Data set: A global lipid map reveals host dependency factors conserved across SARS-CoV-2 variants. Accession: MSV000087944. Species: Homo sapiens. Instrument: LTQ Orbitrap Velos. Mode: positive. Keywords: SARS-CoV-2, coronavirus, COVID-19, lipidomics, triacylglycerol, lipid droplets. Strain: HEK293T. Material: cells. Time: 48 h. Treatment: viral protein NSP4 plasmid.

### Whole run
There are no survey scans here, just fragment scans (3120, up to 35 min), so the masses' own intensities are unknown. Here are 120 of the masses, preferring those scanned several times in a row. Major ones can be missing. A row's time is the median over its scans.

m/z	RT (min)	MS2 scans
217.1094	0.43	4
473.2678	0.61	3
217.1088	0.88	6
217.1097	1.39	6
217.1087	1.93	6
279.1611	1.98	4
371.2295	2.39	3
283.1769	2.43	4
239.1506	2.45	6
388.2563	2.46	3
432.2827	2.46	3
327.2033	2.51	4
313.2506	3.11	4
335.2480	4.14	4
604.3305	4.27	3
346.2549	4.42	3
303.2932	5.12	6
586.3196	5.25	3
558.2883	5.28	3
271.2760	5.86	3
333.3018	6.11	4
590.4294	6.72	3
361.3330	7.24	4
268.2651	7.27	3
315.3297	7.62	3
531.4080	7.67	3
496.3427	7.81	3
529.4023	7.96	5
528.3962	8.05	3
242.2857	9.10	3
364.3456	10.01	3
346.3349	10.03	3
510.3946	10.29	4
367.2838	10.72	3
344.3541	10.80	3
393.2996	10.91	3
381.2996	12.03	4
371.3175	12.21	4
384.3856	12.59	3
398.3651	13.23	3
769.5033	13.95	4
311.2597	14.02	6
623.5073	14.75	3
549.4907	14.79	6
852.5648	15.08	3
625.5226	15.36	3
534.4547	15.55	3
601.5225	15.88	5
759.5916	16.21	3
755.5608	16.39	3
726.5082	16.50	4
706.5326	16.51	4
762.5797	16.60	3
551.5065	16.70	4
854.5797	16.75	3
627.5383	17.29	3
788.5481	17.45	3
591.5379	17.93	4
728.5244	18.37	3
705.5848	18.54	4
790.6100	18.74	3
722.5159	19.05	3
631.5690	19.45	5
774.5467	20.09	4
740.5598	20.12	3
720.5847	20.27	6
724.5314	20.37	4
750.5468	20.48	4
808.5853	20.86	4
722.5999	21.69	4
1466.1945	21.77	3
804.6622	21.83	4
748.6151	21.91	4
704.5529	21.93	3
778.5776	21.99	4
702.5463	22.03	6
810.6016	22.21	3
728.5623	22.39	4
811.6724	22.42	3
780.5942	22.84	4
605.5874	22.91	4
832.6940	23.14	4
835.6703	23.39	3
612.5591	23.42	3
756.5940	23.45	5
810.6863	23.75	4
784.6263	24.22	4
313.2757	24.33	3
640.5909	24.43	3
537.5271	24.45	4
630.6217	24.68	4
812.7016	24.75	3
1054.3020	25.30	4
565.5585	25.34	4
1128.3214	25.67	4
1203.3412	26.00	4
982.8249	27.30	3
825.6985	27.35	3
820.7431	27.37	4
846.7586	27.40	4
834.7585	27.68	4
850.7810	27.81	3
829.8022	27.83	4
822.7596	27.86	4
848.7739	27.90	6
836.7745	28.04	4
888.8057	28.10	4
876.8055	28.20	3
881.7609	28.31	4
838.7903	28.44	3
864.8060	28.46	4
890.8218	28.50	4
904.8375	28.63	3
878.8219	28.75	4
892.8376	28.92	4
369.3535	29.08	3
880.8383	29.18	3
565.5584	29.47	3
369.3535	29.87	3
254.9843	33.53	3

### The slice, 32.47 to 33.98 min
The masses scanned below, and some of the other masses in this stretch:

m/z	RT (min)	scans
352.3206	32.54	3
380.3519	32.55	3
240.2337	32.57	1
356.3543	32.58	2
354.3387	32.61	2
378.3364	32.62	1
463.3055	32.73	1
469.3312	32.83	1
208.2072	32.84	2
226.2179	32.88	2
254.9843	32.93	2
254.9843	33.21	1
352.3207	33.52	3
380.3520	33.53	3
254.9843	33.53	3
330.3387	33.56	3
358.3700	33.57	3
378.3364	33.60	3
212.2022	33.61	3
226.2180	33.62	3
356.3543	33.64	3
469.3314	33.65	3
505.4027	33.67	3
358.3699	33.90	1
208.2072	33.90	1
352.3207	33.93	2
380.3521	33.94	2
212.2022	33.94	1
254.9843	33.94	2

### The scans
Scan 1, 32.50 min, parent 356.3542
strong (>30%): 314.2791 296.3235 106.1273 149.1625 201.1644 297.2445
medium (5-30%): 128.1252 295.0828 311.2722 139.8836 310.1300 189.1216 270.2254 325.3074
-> The ion is C22H46NO2+. Much of the strong signal is not assigned to this ion.

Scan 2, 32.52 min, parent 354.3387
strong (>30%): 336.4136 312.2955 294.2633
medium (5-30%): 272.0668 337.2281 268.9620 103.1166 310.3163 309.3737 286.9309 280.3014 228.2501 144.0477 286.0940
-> Ion formula probably C22H44NO2+. This scan alone may not settle the call. Much of the strong signal is not assigned to this ion.

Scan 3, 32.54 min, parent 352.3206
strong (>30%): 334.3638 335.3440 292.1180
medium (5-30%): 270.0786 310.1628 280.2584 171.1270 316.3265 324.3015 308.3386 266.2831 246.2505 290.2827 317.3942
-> Ion formula probably C20H43NNaO2+. This ion alone may not settle the call. Much of the strong signal is not assigned to this ion.

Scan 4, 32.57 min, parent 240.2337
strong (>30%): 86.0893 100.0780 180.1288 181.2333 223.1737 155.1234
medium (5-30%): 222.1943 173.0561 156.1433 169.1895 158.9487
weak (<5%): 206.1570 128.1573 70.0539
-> The ion is C15H30NO+. This scan alone may not settle the call. Much of the strong signal is not assigned to this ion.

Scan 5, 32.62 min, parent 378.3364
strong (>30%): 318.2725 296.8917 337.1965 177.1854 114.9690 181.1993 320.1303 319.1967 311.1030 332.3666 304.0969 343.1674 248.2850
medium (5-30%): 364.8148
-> Ion formula probably C22H45NNaO2+. This ion alone may not settle the call. Much of the strong signal is not assigned to this ion.

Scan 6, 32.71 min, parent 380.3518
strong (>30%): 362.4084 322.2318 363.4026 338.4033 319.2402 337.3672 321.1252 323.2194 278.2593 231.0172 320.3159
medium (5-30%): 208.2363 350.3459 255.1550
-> Ion formula probably C22H47NNaO2+. This ion alone may not settle the call. Much of the strong signal is not assigned to this ion.

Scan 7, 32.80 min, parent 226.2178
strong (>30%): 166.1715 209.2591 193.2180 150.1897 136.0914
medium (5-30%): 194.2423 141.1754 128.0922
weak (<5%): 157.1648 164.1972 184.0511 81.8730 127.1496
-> Ion formula probably C14H28NO+. This scan alone may not settle the call. Much of the strong signal is not assigned to this ion.

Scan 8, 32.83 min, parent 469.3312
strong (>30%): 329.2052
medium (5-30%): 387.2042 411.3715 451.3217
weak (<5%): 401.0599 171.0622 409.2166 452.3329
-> Ion formula probably C28H46NaO4+. This scan alone may not settle the call. Much of the strong signal is not assigned to this ion.

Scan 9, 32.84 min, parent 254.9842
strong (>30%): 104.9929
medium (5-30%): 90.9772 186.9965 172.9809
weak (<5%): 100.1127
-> Reads as salt cluster ion (C5H7O6Na4+).

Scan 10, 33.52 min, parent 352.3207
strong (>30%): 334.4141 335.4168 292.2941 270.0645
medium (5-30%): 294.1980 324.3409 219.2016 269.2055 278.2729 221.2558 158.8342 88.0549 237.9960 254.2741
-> Ion formula probably C20H43NNaO2+. This ion alone may not settle the call. Much of the strong signal is not assigned to this ion.

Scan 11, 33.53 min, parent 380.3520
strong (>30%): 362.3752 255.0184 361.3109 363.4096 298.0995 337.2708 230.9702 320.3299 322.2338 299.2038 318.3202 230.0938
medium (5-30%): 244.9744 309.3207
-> The ion is C22H47NNaO2+. This ion alone may not settle the call. Much of the strong signal is not assigned to this ion.

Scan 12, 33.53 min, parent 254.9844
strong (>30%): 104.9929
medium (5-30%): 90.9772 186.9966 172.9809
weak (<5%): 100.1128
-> Reads as salt cluster ion (C5H7O6Na4+).

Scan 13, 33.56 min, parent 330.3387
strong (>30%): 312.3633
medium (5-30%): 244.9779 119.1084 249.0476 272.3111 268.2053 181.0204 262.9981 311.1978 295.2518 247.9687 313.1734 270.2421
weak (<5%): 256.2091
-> Ion formula probably C20H44NO2+. Much of the strong signal is not assigned to this ion.

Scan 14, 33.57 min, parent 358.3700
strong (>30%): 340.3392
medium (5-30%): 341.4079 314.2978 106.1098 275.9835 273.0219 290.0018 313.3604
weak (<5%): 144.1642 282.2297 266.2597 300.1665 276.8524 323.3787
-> Ion formula probably C22H48NO2+.

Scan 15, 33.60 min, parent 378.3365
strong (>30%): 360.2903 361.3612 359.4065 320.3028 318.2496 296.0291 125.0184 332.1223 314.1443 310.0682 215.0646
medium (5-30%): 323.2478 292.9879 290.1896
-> Ion formula probably C22H45NNaO2+. This ion alone may not settle the call. Much of the strong signal is not assigned to this ion.

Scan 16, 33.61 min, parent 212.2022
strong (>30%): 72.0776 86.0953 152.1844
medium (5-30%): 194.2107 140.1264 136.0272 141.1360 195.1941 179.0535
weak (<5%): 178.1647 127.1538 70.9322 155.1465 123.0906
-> Ion formula probably C13H26NO+. This scan alone may not settle the call. Much of the strong signal is not assigned to this ion.

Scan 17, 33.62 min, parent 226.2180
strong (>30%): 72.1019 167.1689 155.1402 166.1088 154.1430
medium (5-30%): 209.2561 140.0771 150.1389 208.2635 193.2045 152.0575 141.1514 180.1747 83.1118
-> Ion formula probably C14H28NO+. This scan alone may not settle the call. Much of the strong signal is not assigned to this ion.

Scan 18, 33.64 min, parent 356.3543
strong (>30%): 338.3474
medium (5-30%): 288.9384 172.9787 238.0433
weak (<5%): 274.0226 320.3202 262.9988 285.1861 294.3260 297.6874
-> Ion formula probably C22H46NO2+.

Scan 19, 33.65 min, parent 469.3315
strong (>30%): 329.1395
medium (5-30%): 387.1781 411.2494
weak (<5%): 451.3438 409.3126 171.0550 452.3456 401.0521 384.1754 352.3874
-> Ion formula probably C28H46NaO4+. This scan alone may not settle the call. Much of the strong signal is not assigned to this ion.

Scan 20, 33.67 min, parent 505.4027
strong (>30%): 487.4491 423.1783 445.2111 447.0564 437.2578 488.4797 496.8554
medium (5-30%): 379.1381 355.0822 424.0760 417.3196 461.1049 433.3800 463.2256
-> Ion formula probably C30H53N2O4+. This scan alone may not settle the call. Much of the strong signal is not assigned to this ion.

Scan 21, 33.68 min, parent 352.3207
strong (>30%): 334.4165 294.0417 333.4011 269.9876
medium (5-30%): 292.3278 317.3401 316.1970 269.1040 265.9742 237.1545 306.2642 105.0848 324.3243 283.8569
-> Ion formula probably C20H43NNaO2+. This ion alone may not settle the call. Much of the strong signal is not assigned to this ion.

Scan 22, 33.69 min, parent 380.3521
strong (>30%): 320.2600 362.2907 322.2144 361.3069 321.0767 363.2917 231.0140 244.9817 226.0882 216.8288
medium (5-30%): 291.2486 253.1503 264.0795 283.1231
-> Ion formula probably C22H47NNaO2+. This ion alone may not settle the call.

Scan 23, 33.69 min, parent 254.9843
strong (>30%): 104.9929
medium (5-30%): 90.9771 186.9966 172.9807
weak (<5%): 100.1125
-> Reads as salt cluster ion (C5H7O6Na4+).

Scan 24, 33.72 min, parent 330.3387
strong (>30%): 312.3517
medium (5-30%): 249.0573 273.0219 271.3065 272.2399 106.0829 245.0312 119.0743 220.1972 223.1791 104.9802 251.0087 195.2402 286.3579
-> The ion is C20H44NO2+. This scan alone may not settle the call. Much of the strong signal is not assigned to this ion.

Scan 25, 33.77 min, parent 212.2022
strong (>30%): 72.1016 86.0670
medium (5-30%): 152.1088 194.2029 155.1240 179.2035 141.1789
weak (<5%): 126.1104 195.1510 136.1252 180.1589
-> Ion formula probably C13H26NO+. This scan alone may not settle the call. Much of the strong signal is not assigned to this ion.

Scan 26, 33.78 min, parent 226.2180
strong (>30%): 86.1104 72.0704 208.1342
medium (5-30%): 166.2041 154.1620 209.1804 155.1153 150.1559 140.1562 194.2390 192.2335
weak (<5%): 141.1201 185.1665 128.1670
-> Ion formula probably C14H28NO+. This scan alone may not settle the call. Much of the strong signal is not assigned to this ion.

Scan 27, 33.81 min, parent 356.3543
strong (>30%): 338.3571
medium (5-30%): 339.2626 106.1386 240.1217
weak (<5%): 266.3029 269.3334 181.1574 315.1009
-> The ion is C22H46NO2+. Much of the strong signal is not assigned to this ion.

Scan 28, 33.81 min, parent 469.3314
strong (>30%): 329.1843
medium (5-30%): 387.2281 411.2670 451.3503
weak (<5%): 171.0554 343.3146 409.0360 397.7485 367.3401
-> Ion formula probably C28H46NaO4+. This scan alone may not settle the call. Much of the strong signal is not assigned to this ion.

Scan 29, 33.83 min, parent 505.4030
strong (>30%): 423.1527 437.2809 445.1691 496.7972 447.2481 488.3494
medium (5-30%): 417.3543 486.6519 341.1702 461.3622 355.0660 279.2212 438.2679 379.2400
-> Ion formula probably C30H53N2O4+. This scan alone may not settle the call. Much of the strong signal is not assigned to this ion.

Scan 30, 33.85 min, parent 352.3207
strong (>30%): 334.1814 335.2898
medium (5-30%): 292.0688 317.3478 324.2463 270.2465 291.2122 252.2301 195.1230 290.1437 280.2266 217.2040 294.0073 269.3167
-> Ion formula probably C20H43NNaO2+. This ion alone may not settle the call. Much of the strong signal is not assigned to this ion.

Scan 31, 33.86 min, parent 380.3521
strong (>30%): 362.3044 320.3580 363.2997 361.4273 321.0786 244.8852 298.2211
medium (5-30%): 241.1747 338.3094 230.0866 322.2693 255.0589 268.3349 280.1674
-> The ion is C22H47NNaO2+. This ion alone may not settle the call.

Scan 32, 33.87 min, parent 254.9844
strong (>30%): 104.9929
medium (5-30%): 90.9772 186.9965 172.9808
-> Reads as salt cluster ion (C5H7O6Na4+).

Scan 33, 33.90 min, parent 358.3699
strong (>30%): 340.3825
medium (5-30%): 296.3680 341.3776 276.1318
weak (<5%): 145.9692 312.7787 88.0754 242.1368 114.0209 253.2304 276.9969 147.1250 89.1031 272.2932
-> Ion formula probably C22H48NO2+.

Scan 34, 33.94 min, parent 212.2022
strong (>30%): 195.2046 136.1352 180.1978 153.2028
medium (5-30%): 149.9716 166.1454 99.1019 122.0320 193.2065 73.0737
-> The ion is C13H26NO+. This scan alone may not settle the call. Much of the strong signal is not assigned to this ion.

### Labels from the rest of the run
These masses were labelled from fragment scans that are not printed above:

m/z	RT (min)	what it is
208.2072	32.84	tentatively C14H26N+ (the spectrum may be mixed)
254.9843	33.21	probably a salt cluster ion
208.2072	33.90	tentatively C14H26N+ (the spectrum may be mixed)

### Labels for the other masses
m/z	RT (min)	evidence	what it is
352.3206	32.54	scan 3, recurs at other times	tentatively C20H43NNaO2+ (the spectrum may be mixed) (perhaps background, or a peak's tail)
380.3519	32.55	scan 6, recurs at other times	tentatively C22H47NNaO2+ (the spectrum may be mixed) (perhaps background, or a peak's tail)
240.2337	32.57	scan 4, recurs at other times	probably C15H30NO+ (the spectrum may be mixed) (perhaps background, or a peak's tail)
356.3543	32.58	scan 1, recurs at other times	probably C22H46NO2+ (the spectrum may be mixed) (perhaps background, or a peak's tail)
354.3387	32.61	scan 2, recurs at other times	tentatively C22H44NO2+ (the spectrum may be mixed) (perhaps background, or a peak's tail)
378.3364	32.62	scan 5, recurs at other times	tentatively C22H45NNaO2+ (the spectrum may be mixed) (perhaps background, or a peak's tail)
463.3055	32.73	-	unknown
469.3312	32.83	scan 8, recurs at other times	tentatively C28H46NaO4+ (the spectrum may be mixed) (perhaps background, or a peak's tail)
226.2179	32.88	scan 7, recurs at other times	tentatively C14H28NO+ (the spectrum may be mixed) (perhaps background, or a peak's tail)
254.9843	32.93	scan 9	probably a salt cluster ion
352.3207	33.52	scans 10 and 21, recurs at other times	tentatively C20H43NNaO2+ (the spectrum may be mixed) (perhaps background, or a peak's tail)
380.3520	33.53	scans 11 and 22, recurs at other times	probably C22H47NNaO2+ (the spectrum may be mixed) (perhaps background, or a peak's tail)
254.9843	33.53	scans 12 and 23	probably a salt cluster ion
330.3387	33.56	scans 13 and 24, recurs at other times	tentatively C20H44NO2+ (the spectrum may be mixed) (perhaps background, or a peak's tail)
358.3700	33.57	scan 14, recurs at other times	tentatively C22H48NO2+ (perhaps background, or a peak's tail)
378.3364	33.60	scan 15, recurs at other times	tentatively C22H45NNaO2+ (the spectrum may be mixed) (perhaps background, or a peak's tail)
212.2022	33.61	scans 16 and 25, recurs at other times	tentatively C13H26NO+ (the spectrum may be mixed) (perhaps background, or a peak's tail)
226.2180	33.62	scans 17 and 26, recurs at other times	tentatively C14H28NO+ (the spectrum may be mixed) (perhaps background, or a peak's tail)
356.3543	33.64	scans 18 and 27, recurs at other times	tentatively C22H46NO2+ (perhaps background, or a peak's tail)
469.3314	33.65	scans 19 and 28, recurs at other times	tentatively C28H46NaO4+ (the spectrum may be mixed) (perhaps background, or a peak's tail)
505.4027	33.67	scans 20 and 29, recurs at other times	tentatively C30H53N2O4+ (the spectrum may be mixed) (perhaps background, or a peak's tail)
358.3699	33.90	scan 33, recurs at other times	tentatively C22H48NO2+ (perhaps background, or a peak's tail)
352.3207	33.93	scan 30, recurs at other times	tentatively C20H43NNaO2+ (the spectrum may be mixed) (perhaps background, or a peak's tail)
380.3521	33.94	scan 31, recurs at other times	probably C22H47NNaO2+ (perhaps background, or a peak's tail)
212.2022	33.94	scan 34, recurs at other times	probably C13H26NO+ (the spectrum may be mixed) (perhaps background, or a peak's tail)
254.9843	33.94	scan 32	probably a salt cluster ion